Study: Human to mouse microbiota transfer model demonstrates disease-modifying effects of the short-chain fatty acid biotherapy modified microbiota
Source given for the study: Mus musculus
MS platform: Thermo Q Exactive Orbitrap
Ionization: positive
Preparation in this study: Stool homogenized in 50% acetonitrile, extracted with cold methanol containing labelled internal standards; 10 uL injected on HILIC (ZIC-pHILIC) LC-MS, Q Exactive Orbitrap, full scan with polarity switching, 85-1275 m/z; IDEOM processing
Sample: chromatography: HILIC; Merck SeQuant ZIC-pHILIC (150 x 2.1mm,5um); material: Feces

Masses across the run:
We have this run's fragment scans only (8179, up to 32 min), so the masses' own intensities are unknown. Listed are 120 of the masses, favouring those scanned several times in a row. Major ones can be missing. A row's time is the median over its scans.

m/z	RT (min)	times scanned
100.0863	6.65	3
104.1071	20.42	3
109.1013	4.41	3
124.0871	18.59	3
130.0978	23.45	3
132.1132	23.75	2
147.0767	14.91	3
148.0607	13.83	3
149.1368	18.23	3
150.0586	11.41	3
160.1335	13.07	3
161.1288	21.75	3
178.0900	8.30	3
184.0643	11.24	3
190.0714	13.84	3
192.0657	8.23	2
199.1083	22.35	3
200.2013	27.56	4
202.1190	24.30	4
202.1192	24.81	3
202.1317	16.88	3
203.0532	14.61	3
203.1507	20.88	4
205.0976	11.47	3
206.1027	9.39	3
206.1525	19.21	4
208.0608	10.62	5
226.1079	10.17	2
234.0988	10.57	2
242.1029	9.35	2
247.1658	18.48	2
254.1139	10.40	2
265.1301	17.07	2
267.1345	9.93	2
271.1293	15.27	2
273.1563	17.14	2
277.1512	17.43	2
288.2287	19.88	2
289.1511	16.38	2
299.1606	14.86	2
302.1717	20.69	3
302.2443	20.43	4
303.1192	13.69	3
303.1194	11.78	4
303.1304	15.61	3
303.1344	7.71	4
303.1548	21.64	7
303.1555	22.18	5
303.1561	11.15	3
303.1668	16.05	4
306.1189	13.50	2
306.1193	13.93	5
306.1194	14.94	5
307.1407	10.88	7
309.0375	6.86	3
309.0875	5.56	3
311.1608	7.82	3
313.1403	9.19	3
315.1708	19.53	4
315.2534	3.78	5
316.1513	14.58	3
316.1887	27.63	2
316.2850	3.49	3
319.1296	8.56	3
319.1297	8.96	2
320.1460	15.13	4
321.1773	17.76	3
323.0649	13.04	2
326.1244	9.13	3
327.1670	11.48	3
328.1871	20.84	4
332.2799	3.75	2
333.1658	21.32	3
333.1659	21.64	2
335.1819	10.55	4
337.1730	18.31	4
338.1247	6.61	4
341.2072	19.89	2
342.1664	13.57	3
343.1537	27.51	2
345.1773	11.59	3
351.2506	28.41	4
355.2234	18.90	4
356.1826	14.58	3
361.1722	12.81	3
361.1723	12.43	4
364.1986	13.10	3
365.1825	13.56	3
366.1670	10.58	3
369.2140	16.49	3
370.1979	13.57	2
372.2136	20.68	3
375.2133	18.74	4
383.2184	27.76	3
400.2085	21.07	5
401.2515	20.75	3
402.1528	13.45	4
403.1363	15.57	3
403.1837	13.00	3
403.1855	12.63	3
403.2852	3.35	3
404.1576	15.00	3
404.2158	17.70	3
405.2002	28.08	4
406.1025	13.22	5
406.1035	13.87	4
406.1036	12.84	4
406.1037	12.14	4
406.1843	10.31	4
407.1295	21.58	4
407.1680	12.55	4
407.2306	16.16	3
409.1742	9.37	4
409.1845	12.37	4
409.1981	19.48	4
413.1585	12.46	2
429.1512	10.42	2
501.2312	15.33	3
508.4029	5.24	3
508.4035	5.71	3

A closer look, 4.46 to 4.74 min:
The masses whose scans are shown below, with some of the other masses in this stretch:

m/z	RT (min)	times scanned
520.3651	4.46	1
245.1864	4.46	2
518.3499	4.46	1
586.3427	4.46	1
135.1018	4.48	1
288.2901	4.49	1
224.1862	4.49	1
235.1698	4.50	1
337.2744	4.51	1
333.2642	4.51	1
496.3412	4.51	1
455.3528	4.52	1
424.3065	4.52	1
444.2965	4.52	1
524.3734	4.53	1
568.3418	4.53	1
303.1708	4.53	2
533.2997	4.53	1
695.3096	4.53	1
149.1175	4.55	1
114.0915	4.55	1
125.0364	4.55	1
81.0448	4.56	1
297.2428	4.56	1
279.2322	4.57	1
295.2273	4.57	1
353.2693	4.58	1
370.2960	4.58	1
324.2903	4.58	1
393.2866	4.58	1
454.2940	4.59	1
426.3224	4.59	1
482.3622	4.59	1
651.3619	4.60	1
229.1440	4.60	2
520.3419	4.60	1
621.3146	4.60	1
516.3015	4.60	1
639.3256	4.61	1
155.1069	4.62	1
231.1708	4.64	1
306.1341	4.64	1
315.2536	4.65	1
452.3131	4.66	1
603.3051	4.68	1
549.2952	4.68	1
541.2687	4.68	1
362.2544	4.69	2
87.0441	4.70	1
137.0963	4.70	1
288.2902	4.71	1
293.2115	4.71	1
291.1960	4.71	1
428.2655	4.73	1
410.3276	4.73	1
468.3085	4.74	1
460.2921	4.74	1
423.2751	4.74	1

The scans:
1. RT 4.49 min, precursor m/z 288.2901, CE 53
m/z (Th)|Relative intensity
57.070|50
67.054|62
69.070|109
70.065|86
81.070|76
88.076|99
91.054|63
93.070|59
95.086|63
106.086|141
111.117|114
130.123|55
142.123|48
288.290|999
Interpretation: Best ion formula, uncertain: C17H38NO2+.
Annotated peaks: 288.290: precursor | 142.123: C8H16NO+ | 130.123: C7H16NO+ | 111.117: C8H15+ | 106.086: C4H12NO2+ | 95.086: C7H11+ | 93.070: C7H9+ | 88.076: C4H10NO+ | 81.070: C6H9+ | 70.065: C4H8N+ | 69.070: C5H9+ | 67.054: C5H7+ | 57.070: C4H9+

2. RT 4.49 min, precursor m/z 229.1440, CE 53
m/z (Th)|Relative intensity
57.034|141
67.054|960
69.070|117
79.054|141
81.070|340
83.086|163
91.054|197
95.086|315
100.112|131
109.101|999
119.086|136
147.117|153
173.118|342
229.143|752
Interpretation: C12H21O4+; most likely C12H20O4 as [M+H]+. No structure assigned.
Annotated peaks: 229.143: precursor | 173.118: C9H17O3+ (loss of C3H4O) | 147.117: C11H15+ | 119.086: C9H11+ | 109.101: C8H13+ | 95.086: C7H11+ | 91.054: C7H7+ | 83.086: C6H11+ | 81.070: C6H9+ | 79.054: C6H7+ | 69.070: C5H9+ | 67.054: C5H7+ | 57.034: C3H5O+

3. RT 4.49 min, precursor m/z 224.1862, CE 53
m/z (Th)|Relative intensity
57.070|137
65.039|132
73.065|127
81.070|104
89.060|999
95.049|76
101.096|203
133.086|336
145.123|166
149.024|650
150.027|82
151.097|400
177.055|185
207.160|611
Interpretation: Likely Triethylene glycol monobutyl ether, CCCCOCCOCCOCCO (C10H22O4, [M+NH4]+). Likely class: Organooxygen compounds.
Possible structures for C10H22O4 [M+NH4]+ (probability): 90% Triethylene glycol monobutyl ether, CCCCOCCOCCOCCO | 10% something else
Annotated peaks: 207.160: C10H23O4+ (loss of NH3) | 151.097: C6H15O4+ (piece *OCCOCCOCCO) | 145.123: C8H17O2+ (piece *CCOCCOCCCC) | 101.096: C6H13O+ (piece *CCOCCCC) | 95.049: C6H7O+ | 89.060: C4H9O2+ (piece *CCOCCO) | 81.070: C6H9+ | 73.065: C4H9O+ (piece *OCCCC) | 65.039: C5H5+ | 57.070: C4H9+ (piece *CCCC)

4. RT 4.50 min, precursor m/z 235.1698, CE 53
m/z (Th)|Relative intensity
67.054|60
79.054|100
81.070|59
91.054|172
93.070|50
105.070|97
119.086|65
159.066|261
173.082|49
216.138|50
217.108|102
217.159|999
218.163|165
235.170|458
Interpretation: The ion is C15H23O2+.
Annotated peaks: 235.170: precursor | 217.159: C15H21O+ (loss of H2O) | 119.086: C9H11+ | 105.070: C8H9+ | 93.070: C7H9+ | 91.054: C7H7+ | 81.070: C6H9+ | 79.054: C6H7+ | 67.054: C5H7+

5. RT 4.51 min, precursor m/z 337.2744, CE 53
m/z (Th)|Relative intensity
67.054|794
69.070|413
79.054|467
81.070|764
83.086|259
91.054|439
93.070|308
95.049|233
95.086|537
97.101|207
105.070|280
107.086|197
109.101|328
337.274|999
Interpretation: Small ions: 109.101 C8H13+, 107.086 C8H11+, 105.070 C8H9+, 97.101 C7H13+, 95.086 C7H11+, 95.049 C6H7O+, 93.070 C7H9+, 91.054 C7H7+, 83.086 C6H11+, 81.070 C6H9+, 79.054 C6H7+, 69.070 C5H9+, 67.054 C5H7+. The spectrum may be mixed.

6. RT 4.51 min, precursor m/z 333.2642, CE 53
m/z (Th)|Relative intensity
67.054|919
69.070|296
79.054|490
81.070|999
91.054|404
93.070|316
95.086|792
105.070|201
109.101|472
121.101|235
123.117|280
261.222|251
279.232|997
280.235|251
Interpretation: Losses from the precursor: 3 H2O to 279.232. Small ions: 123.117 C9H15+, 121.101 C9H13+, 109.101 C8H13+, 105.070 C8H9+, 95.086 C7H11+, 93.070 C7H9+, 91.054 C7H7+, 81.070 C6H9+, 79.054 C6H7+, 69.070 C5H9+, 67.054 C5H7+. The spectrum may be mixed.

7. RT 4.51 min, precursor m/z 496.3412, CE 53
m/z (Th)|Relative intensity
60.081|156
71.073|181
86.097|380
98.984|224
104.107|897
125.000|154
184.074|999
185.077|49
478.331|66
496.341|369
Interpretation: Level 3: LPC 16:0 | C24H50NO7P | [M+H]+. The spectrum gives chain length, not branching or attachment site.
Annotated peaks: 496.341: precursor | 478.331: C24H49NO6P+ (loss of H2O) | 184.074: C5H15NO4P+ | 125.000: C2H6O4P+ | 104.107: C5H14NO+ | 98.984: H4O4P+ | 86.097: C5H12N+ | 60.081: C3H10N+

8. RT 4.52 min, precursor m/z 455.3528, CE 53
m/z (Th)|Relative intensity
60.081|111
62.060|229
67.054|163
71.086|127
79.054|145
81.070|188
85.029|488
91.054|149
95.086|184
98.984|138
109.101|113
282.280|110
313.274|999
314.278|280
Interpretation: The ion is C30H47O3+.
Annotated peaks: 313.274: C19H37O3+ | 109.101: C8H13+ | 95.086: C7H11+ | 91.054: C7H7+ | 85.029: C4H5O2+ | 81.070: C6H9+ | 79.054: C6H7+ | 71.086: C5H11+ | 67.054: C5H7+

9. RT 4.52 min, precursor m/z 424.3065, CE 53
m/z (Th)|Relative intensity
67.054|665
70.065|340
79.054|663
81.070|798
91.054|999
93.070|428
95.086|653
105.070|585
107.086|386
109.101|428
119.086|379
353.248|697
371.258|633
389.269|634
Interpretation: The ion is C24H42NO5+.
Annotated peaks: 389.269: C24H37O4+ (loss of H2O + NH3) | 371.258: C24H35O3+ (loss of 2 H2O + NH3) | 353.248: C24H33O2+ | 119.086: C9H11+ | 109.101: C8H13+ | 107.086: C8H11+ | 105.070: C8H9+ | 95.086: C7H11+ | 93.070: C7H9+ | 91.054: C7H7+ | 81.070: C6H9+ | 79.054: C6H7+ | 67.054: C5H7+

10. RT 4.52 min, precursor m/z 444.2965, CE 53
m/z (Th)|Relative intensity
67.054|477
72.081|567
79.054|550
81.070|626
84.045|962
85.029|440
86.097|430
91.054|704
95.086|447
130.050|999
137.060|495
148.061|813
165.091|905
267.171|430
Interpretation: Best ion formula, uncertain: C23H42NO7+. The call may need more than this one scan. The spectrum may be mixed.
Annotated peaks: 165.091: C10H13O2+ | 137.060: C8H9O2+ | 95.086: C7H11+ | 91.054: C7H7+ | 85.029: C4H5O2+ | 81.070: C6H9+ | 79.054: C6H7+ | 67.054: C5H7+

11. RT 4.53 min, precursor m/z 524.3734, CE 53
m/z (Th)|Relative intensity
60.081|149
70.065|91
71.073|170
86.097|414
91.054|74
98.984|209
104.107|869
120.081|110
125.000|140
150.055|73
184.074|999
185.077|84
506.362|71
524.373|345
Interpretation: [M+H]+ of LPC 18:0, C26H54NO7P (rule-based lipid annotation). Branching and the place of the chain on the backbone are not determined.
Annotated peaks: 524.373: precursor | 506.362: C26H53NO6P+ (loss of H2O) | 184.074: C5H15NO4P+ | 150.055: C8H8NO2+ | 125.000: C2H6O4P+ | 120.081: C8H10N+ | 104.107: C5H14NO+ | 98.984: H4O4P+ | 91.054: C7H7+ | 86.097: C5H12N+ | 70.065: C4H8N+ | 60.081: C3H10N+

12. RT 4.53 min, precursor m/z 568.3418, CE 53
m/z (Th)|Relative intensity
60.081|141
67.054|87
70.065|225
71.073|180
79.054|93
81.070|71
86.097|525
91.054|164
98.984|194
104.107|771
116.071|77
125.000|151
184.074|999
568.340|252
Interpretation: [M+H]+ of LPC 22:6, C30H50NO7P (rule-based lipid annotation).
Annotated peaks: 568.340: precursor | 184.074: C5H15NO4P+ | 125.000: C2H6O4P+ | 116.071: C5H10NO2+ | 104.107: C5H14NO+ | 98.984: H4O4P+ | 91.054: C7H7+ | 86.097: C5H12N+ | 81.070: C6H9+ | 79.054: C6H7+ | 70.065: C4H8N+ | 67.054: C5H7+ | 60.081: C3H10N+

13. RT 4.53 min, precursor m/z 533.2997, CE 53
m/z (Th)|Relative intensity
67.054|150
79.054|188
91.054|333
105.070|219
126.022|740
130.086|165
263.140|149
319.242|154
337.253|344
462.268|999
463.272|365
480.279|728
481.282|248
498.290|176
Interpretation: Small ions: 130.086 C6H12NO2+, 105.070 C8H9+, 91.054 C7H7+, 79.054 C6H7+, 67.054 C5H7+. The spectrum may be mixed.

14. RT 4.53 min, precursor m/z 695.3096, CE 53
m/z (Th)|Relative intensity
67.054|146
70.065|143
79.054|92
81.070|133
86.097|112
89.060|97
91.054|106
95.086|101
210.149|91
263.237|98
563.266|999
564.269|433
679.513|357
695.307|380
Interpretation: Losses from the precursor: C5H8O4 to 563.266. Small ions: 95.086 C7H11+, 91.054 C7H7+, 89.060 C4H9O2+, 86.097 C5H12N+, 81.070 C6H9+, 79.054 C6H7+, 70.065 C4H8N+, 67.054 C5H7+.

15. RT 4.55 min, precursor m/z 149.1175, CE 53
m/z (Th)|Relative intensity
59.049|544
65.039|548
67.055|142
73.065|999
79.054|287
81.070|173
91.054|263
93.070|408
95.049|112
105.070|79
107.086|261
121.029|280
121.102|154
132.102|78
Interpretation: C7H17O3+; most likely C7H16O3 as [M+H]+. No structure assigned. Likely class: Organooxygen compounds.
Annotated peaks: 81.070: C6H9+ | 79.054: C6H7+ | 73.065: C4H9O+ (loss of C3H8O2) | 67.055: C5H7+ | 65.039: C5H5+ | 59.049: C3H7O+ (loss of C4H10O2)

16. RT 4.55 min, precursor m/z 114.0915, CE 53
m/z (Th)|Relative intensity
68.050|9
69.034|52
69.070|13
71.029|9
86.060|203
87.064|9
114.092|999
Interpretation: Tentatively 1-Ethyl-2-pyrrolidinone, CCN1CCCC1=O (C6H11NO, [M+H]+).
Possible structures for C6H11NO [M+H]+ (probability): 63% 1-Ethyl-2-pyrrolidinone, CCN1CCCC1=O | 37% something else
Annotated peaks: 114.092: precursor | 86.060: C4H8NO+ (loss of C2H4) | 69.070: C5H9+ (loss of CH3NO) | 69.034: C4H5O+ (loss of C2H7N) | 68.050: C4H6N+ (loss of C2H6O)

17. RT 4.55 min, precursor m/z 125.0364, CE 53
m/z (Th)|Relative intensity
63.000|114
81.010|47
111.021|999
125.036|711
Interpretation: Best ion formula, uncertain: C3H10O3P+.
Possible structures for C3H9O3P [M+H]+ (probability): 51% Dimethyl methylphosphonate, COP(C)(=O)OC | 49% something else
Annotated peaks: 125.036: precursor | 111.021: C2H8O3P+ (loss of CH2)

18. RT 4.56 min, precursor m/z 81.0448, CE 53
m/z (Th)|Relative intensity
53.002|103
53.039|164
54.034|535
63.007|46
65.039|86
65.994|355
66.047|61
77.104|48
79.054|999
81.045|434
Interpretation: Best ion formula, uncertain: C4H5N2+. The call may need more than this one scan.

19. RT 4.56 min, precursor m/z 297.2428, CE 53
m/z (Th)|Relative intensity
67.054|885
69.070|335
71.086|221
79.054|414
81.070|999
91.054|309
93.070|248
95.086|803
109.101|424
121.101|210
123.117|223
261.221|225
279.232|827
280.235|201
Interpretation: The ion is C18H33O3+.
Annotated peaks: 279.232: C18H31O2+ (loss of H2O) | 261.221: C18H29O+ (loss of 2 H2O) | 123.117: C9H15+ | 121.101: C9H13+ | 109.101: C8H13+ | 95.086: C7H11+ | 93.070: C7H9+ | 91.054: C7H7+ | 81.070: C6H9+ | 79.054: C6H7+ | 71.086: C5H11+ | 69.070: C5H9+ | 67.054: C5H7+

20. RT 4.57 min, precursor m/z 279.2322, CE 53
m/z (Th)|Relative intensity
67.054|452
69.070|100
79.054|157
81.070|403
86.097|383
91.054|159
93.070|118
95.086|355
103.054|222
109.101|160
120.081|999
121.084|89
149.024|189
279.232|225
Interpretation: Small ions: 109.101 C8H13+, 95.086 C7H11+, 93.070 C7H9+, 91.054 C7H7+, 86.097 C5H12N+, 81.070 C6H9+, 79.054 C6H7+, 69.070 C5H9+, 67.054 C5H7+. The spectrum may be mixed.

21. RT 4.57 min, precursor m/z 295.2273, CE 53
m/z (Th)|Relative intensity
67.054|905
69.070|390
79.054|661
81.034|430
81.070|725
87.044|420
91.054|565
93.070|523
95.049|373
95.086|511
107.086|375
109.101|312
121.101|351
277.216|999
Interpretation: Losses from the precursor: H2O to 277.216. Small ions: 121.101 C9H13+, 109.101 C8H13+, 107.086 C8H11+, 95.086 C7H11+, 95.049 C6H7O+, 93.070 C7H9+, 91.054 C7H7+, 87.044 C4H7O2+, 81.070 C6H9+, 81.034 C5H5O+, 79.054 C6H7+, 69.070 C5H9+, 67.054 C5H7+.

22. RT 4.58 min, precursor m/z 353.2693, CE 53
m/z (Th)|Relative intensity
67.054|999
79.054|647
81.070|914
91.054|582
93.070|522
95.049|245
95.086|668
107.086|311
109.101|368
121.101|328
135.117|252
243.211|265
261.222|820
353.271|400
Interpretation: MG 18:3, C21H36O4, [M+H]+ (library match). Compound class: monoacylglycerol.
Annotated peaks: 353.271: precursor | 261.222: C18H29O+ (loss of C3H8O3) | 243.211: C18H27+ | 135.117: C10H15+ | 121.101: C9H13+ | 109.101: C8H13+ | 107.086: C8H11+ | 95.086: C7H11+ | 93.070: C7H9+ | 91.054: C7H7+ | 81.070: C6H9+ | 79.054: C6H7+ | 67.054: C5H7+

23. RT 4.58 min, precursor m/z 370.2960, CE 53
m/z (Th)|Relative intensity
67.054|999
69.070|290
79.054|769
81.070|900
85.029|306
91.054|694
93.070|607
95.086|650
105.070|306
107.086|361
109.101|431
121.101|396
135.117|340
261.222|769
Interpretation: The ion is C21H40NO4+.
Annotated peaks: 261.222: C18H29O+ | 135.117: C10H15+ | 121.101: C9H13+ | 109.101: C8H13+ | 107.086: C8H11+ | 105.070: C8H9+ | 95.086: C7H11+ | 93.070: C7H9+ | 91.054: C7H7+ | 85.029: C4H5O2+ | 81.070: C6H9+ | 79.054: C6H7+ | 69.070: C5H9+ | 67.054: C5H7+

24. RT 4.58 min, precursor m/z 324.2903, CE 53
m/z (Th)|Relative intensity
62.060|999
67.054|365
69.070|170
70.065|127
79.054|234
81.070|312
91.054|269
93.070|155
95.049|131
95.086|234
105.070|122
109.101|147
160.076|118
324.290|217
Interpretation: NAE 18:2, C20H37NO2, [M+H]+; N-acylethanolamine by its class-specific fragments.
Annotated peaks: 324.290: precursor | 109.101: C8H13+ | 105.070: C8H9+ | 95.086: C7H11+ | 95.049: C6H7O+ | 93.070: C7H9+ | 91.054: C7H7+ | 81.070: C6H9+ | 79.054: C6H7+ | 70.065: C4H8N+ | 69.070: C5H9+ | 67.054: C5H7+ | 62.060: C2H8NO+

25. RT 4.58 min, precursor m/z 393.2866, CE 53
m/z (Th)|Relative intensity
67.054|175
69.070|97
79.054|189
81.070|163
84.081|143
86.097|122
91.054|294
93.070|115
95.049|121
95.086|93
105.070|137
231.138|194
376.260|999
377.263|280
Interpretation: Formula C21H36N4O3 ([M+H]+), rings plus double bonds: 6. No structure assigned.
Annotated peaks: 376.260: C21H34N3O3+ (loss of NH3) | 231.138: C15H19O2+ | 105.070: C8H9+ | 95.086: C7H11+ | 95.049: C6H7O+ | 93.070: C7H9+ | 91.054: C7H7+ | 86.097: C5H12N+ | 84.081: C5H10N+ | 81.070: C6H9+ | 79.054: C6H7+ | 69.070: C5H9+ | 67.054: C5H7+

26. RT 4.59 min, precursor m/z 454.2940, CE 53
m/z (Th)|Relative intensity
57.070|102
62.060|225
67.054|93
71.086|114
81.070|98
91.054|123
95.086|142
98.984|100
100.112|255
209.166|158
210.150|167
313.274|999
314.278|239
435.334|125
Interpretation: LPE 16:0, C21H44NO7P, [M+H]+; lysophosphatidylethanolamine by its class-specific fragments.
Annotated peaks: 313.274: C19H37O3+ | 210.150: C12H20NO2+ | 100.112: C6H14N+ | 98.984: H4O4P+ | 95.086: C7H11+ | 91.054: C7H7+ | 81.070: C6H9+ | 71.086: C5H11+ | 67.054: C5H7+ | 62.060: C2H8NO+ | 57.070: C4H9+

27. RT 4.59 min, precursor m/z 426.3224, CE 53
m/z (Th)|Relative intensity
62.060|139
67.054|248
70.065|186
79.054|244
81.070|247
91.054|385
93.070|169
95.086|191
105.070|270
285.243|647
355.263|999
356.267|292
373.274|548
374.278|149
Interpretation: [M+NH4]+ of C24H40O5: cholic acid, CC(CCC(=O)O)C1CCC2C3C(O)CC4CC(O)CCC4(C)C3CC(O)C12C, or an isomer much like it. Likely class: Steroids and steroid derivatives.
Possible structures for C24H40O5 [M+NH4]+ (probability): 34% cholic acid, CC(CCC(=O)O)C1CCC2C3C(O)CC4CC(O)CCC4(C)C3CC(O)C12C | 7% avicholic acid, CC(CCC(=O)O)C1C(O)CC2C3C(O)CC4CC(O)CCC4(C)C3CCC21C | 6% CC(CCC(=O)O)C1C(O)CC2C3C(O)CC4CCCCC4(C)C3CC(O)C21C | 6% 6a,12a-Dihydroxylithocholic acid, CC(CCC(=O)O)C1CCC2C3CC(O)C4CC(O)CCC4(C)C3CC(O)C12C | 4% CC(CCC(=O)O)C1CCC2C3C(O)CC4CC(O)CCC4(C)C3C(O)CC12C | 43% something else
Annotated peaks: 373.274: C24H37O3+ (loss of 2 H2O + NH3) | 355.263: C24H35O2+ | 285.243: C17H33O3+ | 105.070: C8H9+ | 95.086: C7H11+ | 93.070: C7H9+ | 91.054: C7H7+ | 81.070: C6H9+ | 79.054: C6H7+ | 67.054: C5H7+

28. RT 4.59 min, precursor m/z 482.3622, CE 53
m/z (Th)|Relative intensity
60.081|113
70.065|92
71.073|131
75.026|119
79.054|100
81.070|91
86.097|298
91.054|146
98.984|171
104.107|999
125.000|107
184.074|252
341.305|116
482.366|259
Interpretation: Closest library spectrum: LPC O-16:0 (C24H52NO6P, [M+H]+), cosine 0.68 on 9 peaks; too weak to name it. Formula candidates: C24H53NO6P+ 0.39. Small ions: 104.107 C5H14NO+, 91.054 C7H7+, 86.097 C5H12N+, 81.070 C6H9+, 79.054 C6H7+, 70.065 C4H8N+, 60.081 C3H10N+. The spectrum may be mixed.

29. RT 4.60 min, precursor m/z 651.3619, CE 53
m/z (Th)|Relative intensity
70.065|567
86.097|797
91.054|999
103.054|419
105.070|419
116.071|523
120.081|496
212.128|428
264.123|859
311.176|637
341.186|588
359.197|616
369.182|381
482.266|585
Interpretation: Best ion formula, uncertain: C32H51N4O10+.
Annotated peaks: 482.266: C29H38O6+• | 369.182: C21H25N2O4+ | 359.197: C20H27N2O4+ | 341.186: C20H25N2O3+ | 311.176: C19H23N2O2+ | 264.123: C14H18NO4+ | 212.128: C11H18NO3+ | 120.081: C8H10N+ | 116.071: C5H10NO2+ | 105.070: C8H9+ | 103.054: C8H7+ | 91.054: C7H7+ | 86.097: C5H12N+ | 70.065: C4H8N+

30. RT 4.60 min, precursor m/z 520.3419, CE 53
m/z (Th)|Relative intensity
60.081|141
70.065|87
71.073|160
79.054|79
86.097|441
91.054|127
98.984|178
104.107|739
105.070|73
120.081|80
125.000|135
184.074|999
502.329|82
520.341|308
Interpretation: lysophosphatidylcholine; LPC 18:2; C26H50NO7P; [M+H]+.
Annotated peaks: 520.341: precursor | 502.329: C26H49NO6P+ (loss of H2O) | 184.074: C5H15NO4P+ | 125.000: C2H6O4P+ | 120.081: C8H10N+ | 105.070: C8H9+ | 104.107: C5H14NO+ | 98.984: H4O4P+ | 91.054: C7H7+ | 86.097: C5H12N+ | 79.054: C6H7+ | 70.065: C4H8N+ | 60.081: C3H10N+

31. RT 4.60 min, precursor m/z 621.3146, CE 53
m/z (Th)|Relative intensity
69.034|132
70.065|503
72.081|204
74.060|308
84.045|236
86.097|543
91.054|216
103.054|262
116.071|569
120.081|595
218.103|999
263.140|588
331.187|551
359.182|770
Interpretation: C30H45N4O10+; most likely C30H44N4O10 as [M+H]+. No structure assigned.
Annotated peaks: 359.182: C16H27N2O7+ | 331.187: C15H27N2O6+ | 263.140: C14H19N2O3+ | 218.103: C9H16NO5+ | 120.081: C8H10N+ | 116.071: C5H10NO2+ | 103.054: C8H7+ | 91.054: C7H7+ | 86.097: C5H12N+ | 84.045: C4H6NO+ | 74.060: C3H8NO+ | 72.081: C4H10N+ | 70.065: C4H8N+ | 69.034: C4H5O+

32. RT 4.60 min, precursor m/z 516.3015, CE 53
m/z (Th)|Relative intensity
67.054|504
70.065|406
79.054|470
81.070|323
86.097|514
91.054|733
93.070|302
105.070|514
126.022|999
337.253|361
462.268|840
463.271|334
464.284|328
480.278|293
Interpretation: C26H46NO7S+; most likely C26H45NO7S as [M+H]+. No structure assigned. Likely class: Steroids and steroid derivatives.
Possible structures for C26H45NO7S [M+H]+ (probability): 8% CC(CCC(=O)NCCS(=O)(=O)O)C1CCC2C3(O)CCC4CC(O)CCC4(C)C3CC(O)C12C | 3% taurohyocholic acid, CC(CCC(=O)NCCS(=O)(=O)O)C1CCC2C3C(O)C(O)C4CC(O)CCC4(C)C3CCC12C | 89% something else
Annotated peaks: 480.278: C26H42NO5S+ (loss of 2 H2O) | 462.268: C26H40NO4S+ (loss of 3 H2O) | 337.253: C24H33O+ | 126.022: C2H8NO3S+ | 105.070: C8H9+ | 93.070: C7H9+ | 91.054: C7H7+ | 86.097: C5H12N+ | 81.070: C6H9+ | 79.054: C6H7+ | 70.065: C4H8N+ | 67.054: C5H7+

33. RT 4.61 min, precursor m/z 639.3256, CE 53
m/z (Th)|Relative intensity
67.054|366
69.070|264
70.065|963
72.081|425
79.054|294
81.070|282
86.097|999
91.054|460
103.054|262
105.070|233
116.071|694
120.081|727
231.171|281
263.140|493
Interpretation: Best ion formula, uncertain: C30H47N4O11+. Another ion of the same compound would help confirm this.
Annotated peaks: 263.140: C14H19N2O3+ | 231.171: C11H23N2O3+ | 120.081: C8H10N+ | 116.071: C5H10NO2+ | 105.070: C8H9+ | 103.054: C8H7+ | 91.054: C7H7+ | 86.097: C5H12N+ | 81.070: C6H9+ | 79.054: C6H7+ | 72.081: C4H10N+ | 70.065: C4H8N+ | 69.070: C5H9+ | 67.054: C5H7+

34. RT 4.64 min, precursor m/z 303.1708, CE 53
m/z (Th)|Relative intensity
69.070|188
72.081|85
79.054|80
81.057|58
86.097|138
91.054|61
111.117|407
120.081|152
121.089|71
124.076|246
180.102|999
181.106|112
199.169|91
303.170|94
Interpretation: Best ion formula, uncertain: C17H23N2O3+. The call may need more than this one scan.
Possible structures for C17H22N2O3 [M+H]+ (probability): 15% CCC1=C(C)C(=O)NC1=Cc1[nH]c(C)c(CCC(=O)O)c1C | 3% CCC1=C(CC)C(=Cc2[nH]cc(CCC(=O)O)c2C)NC1=O | 82% something else
Annotated peaks: 303.170: precursor | 180.102: C10H14NO2+ | 124.076: C7H10NO+ | 120.081: C8H10N+ | 111.117: C8H15+ | 91.054: C7H7+ | 86.097: C5H12N+ | 79.054: C6H7+ | 72.081: C4H10N+ | 69.070: C5H9+

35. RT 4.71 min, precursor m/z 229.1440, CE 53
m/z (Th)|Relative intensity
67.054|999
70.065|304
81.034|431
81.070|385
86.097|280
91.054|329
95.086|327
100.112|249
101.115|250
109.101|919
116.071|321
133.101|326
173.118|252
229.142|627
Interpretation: Small ions: 173.118 C9H17O3+, 109.101 C8H13+, 100.112 C6H14N+, 95.086 C7H11+, 86.097 C5H12N+, 81.070 C6H9+, 81.034 C5H5O+, 70.065 C4H8N+, 67.054 C5H7+.

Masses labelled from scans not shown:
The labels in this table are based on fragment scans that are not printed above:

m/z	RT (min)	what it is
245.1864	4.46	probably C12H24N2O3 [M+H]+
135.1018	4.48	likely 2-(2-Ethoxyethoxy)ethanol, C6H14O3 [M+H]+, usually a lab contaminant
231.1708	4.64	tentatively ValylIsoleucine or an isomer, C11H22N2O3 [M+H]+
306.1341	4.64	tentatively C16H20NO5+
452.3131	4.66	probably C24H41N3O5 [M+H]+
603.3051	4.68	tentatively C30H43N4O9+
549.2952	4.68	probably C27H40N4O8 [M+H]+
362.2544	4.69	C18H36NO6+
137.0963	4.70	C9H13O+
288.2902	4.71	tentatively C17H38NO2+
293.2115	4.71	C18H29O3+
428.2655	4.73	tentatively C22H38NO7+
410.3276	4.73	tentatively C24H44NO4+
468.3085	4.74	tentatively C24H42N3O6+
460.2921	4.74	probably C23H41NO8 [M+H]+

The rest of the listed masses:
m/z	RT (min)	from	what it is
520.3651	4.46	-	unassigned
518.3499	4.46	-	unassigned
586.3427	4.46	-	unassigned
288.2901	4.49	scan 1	tentatively C17H38NO2+
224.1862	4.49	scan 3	likely Triethylene glycol monobutyl ether, C10H22O4 [M+NH4]+, usually a lab contaminant
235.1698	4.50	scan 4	C15H23O2+
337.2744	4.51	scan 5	unassigned
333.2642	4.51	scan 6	unassigned
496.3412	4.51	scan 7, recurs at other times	LPC 16:0, C24H50NO7P [M+H]+ (perhaps background, or a peak's tail)
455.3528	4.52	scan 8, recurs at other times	C30H47O3+ (perhaps background, or a peak's tail)
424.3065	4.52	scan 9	C24H42NO5+
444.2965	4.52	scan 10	tentatively C23H42NO7+ (the spectrum may be mixed)
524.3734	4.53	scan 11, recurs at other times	LPC 18:0, C26H54NO7P [M+H]+ (perhaps background, or a peak's tail)
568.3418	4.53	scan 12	LPC 22:6, C30H50NO7P [M+H]+
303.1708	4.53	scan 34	tentatively C17H23N2O3+
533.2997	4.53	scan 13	unassigned
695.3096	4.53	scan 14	unassigned
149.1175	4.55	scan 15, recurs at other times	probably C7H16O3 [M+H]+ (perhaps background, or a peak's tail)
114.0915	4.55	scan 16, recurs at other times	tentatively 1-Ethyl-2-pyrrolidinone, C6H11NO [M+H]+, usually a lab contaminant (perhaps background, or a peak's tail)
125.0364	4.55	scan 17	tentatively C3H10O3P+
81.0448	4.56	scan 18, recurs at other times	tentatively C4H5N2+ (perhaps background, or a peak's tail)
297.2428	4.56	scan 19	C18H33O3+
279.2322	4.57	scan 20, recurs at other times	unassigned (perhaps background, or a peak's tail)
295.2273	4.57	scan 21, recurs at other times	unassigned (perhaps background, or a peak's tail)
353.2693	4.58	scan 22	putatively MG 18:3, C21H36O4 [M+H]+
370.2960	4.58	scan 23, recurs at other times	C21H40NO4+ (perhaps background, or a peak's tail)
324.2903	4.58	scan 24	NAE 18:2, C20H37NO2 [M+H]+
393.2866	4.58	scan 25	probably C21H36N4O3 [M+H]+
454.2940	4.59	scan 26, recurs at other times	LPE 16:0, C21H44NO7P [M+H]+ (perhaps background, or a peak's tail)
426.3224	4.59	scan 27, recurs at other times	cholic acid or an isomer, C24H40O5 [M+NH4]+ (perhaps background, or a peak's tail)
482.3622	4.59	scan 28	unassigned
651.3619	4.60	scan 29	tentatively C32H51N4O10+
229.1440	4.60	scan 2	probably C12H20O4 [M+H]+
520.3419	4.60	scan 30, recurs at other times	LPC 18:2, C26H50NO7P [M+H]+ (perhaps background, or a peak's tail)
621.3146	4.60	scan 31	probably C30H44N4O10 [M+H]+
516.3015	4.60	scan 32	probably C26H45NO7S [M+H]+
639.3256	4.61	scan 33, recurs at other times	tentatively C30H47N4O11+ (perhaps background, or a peak's tail)
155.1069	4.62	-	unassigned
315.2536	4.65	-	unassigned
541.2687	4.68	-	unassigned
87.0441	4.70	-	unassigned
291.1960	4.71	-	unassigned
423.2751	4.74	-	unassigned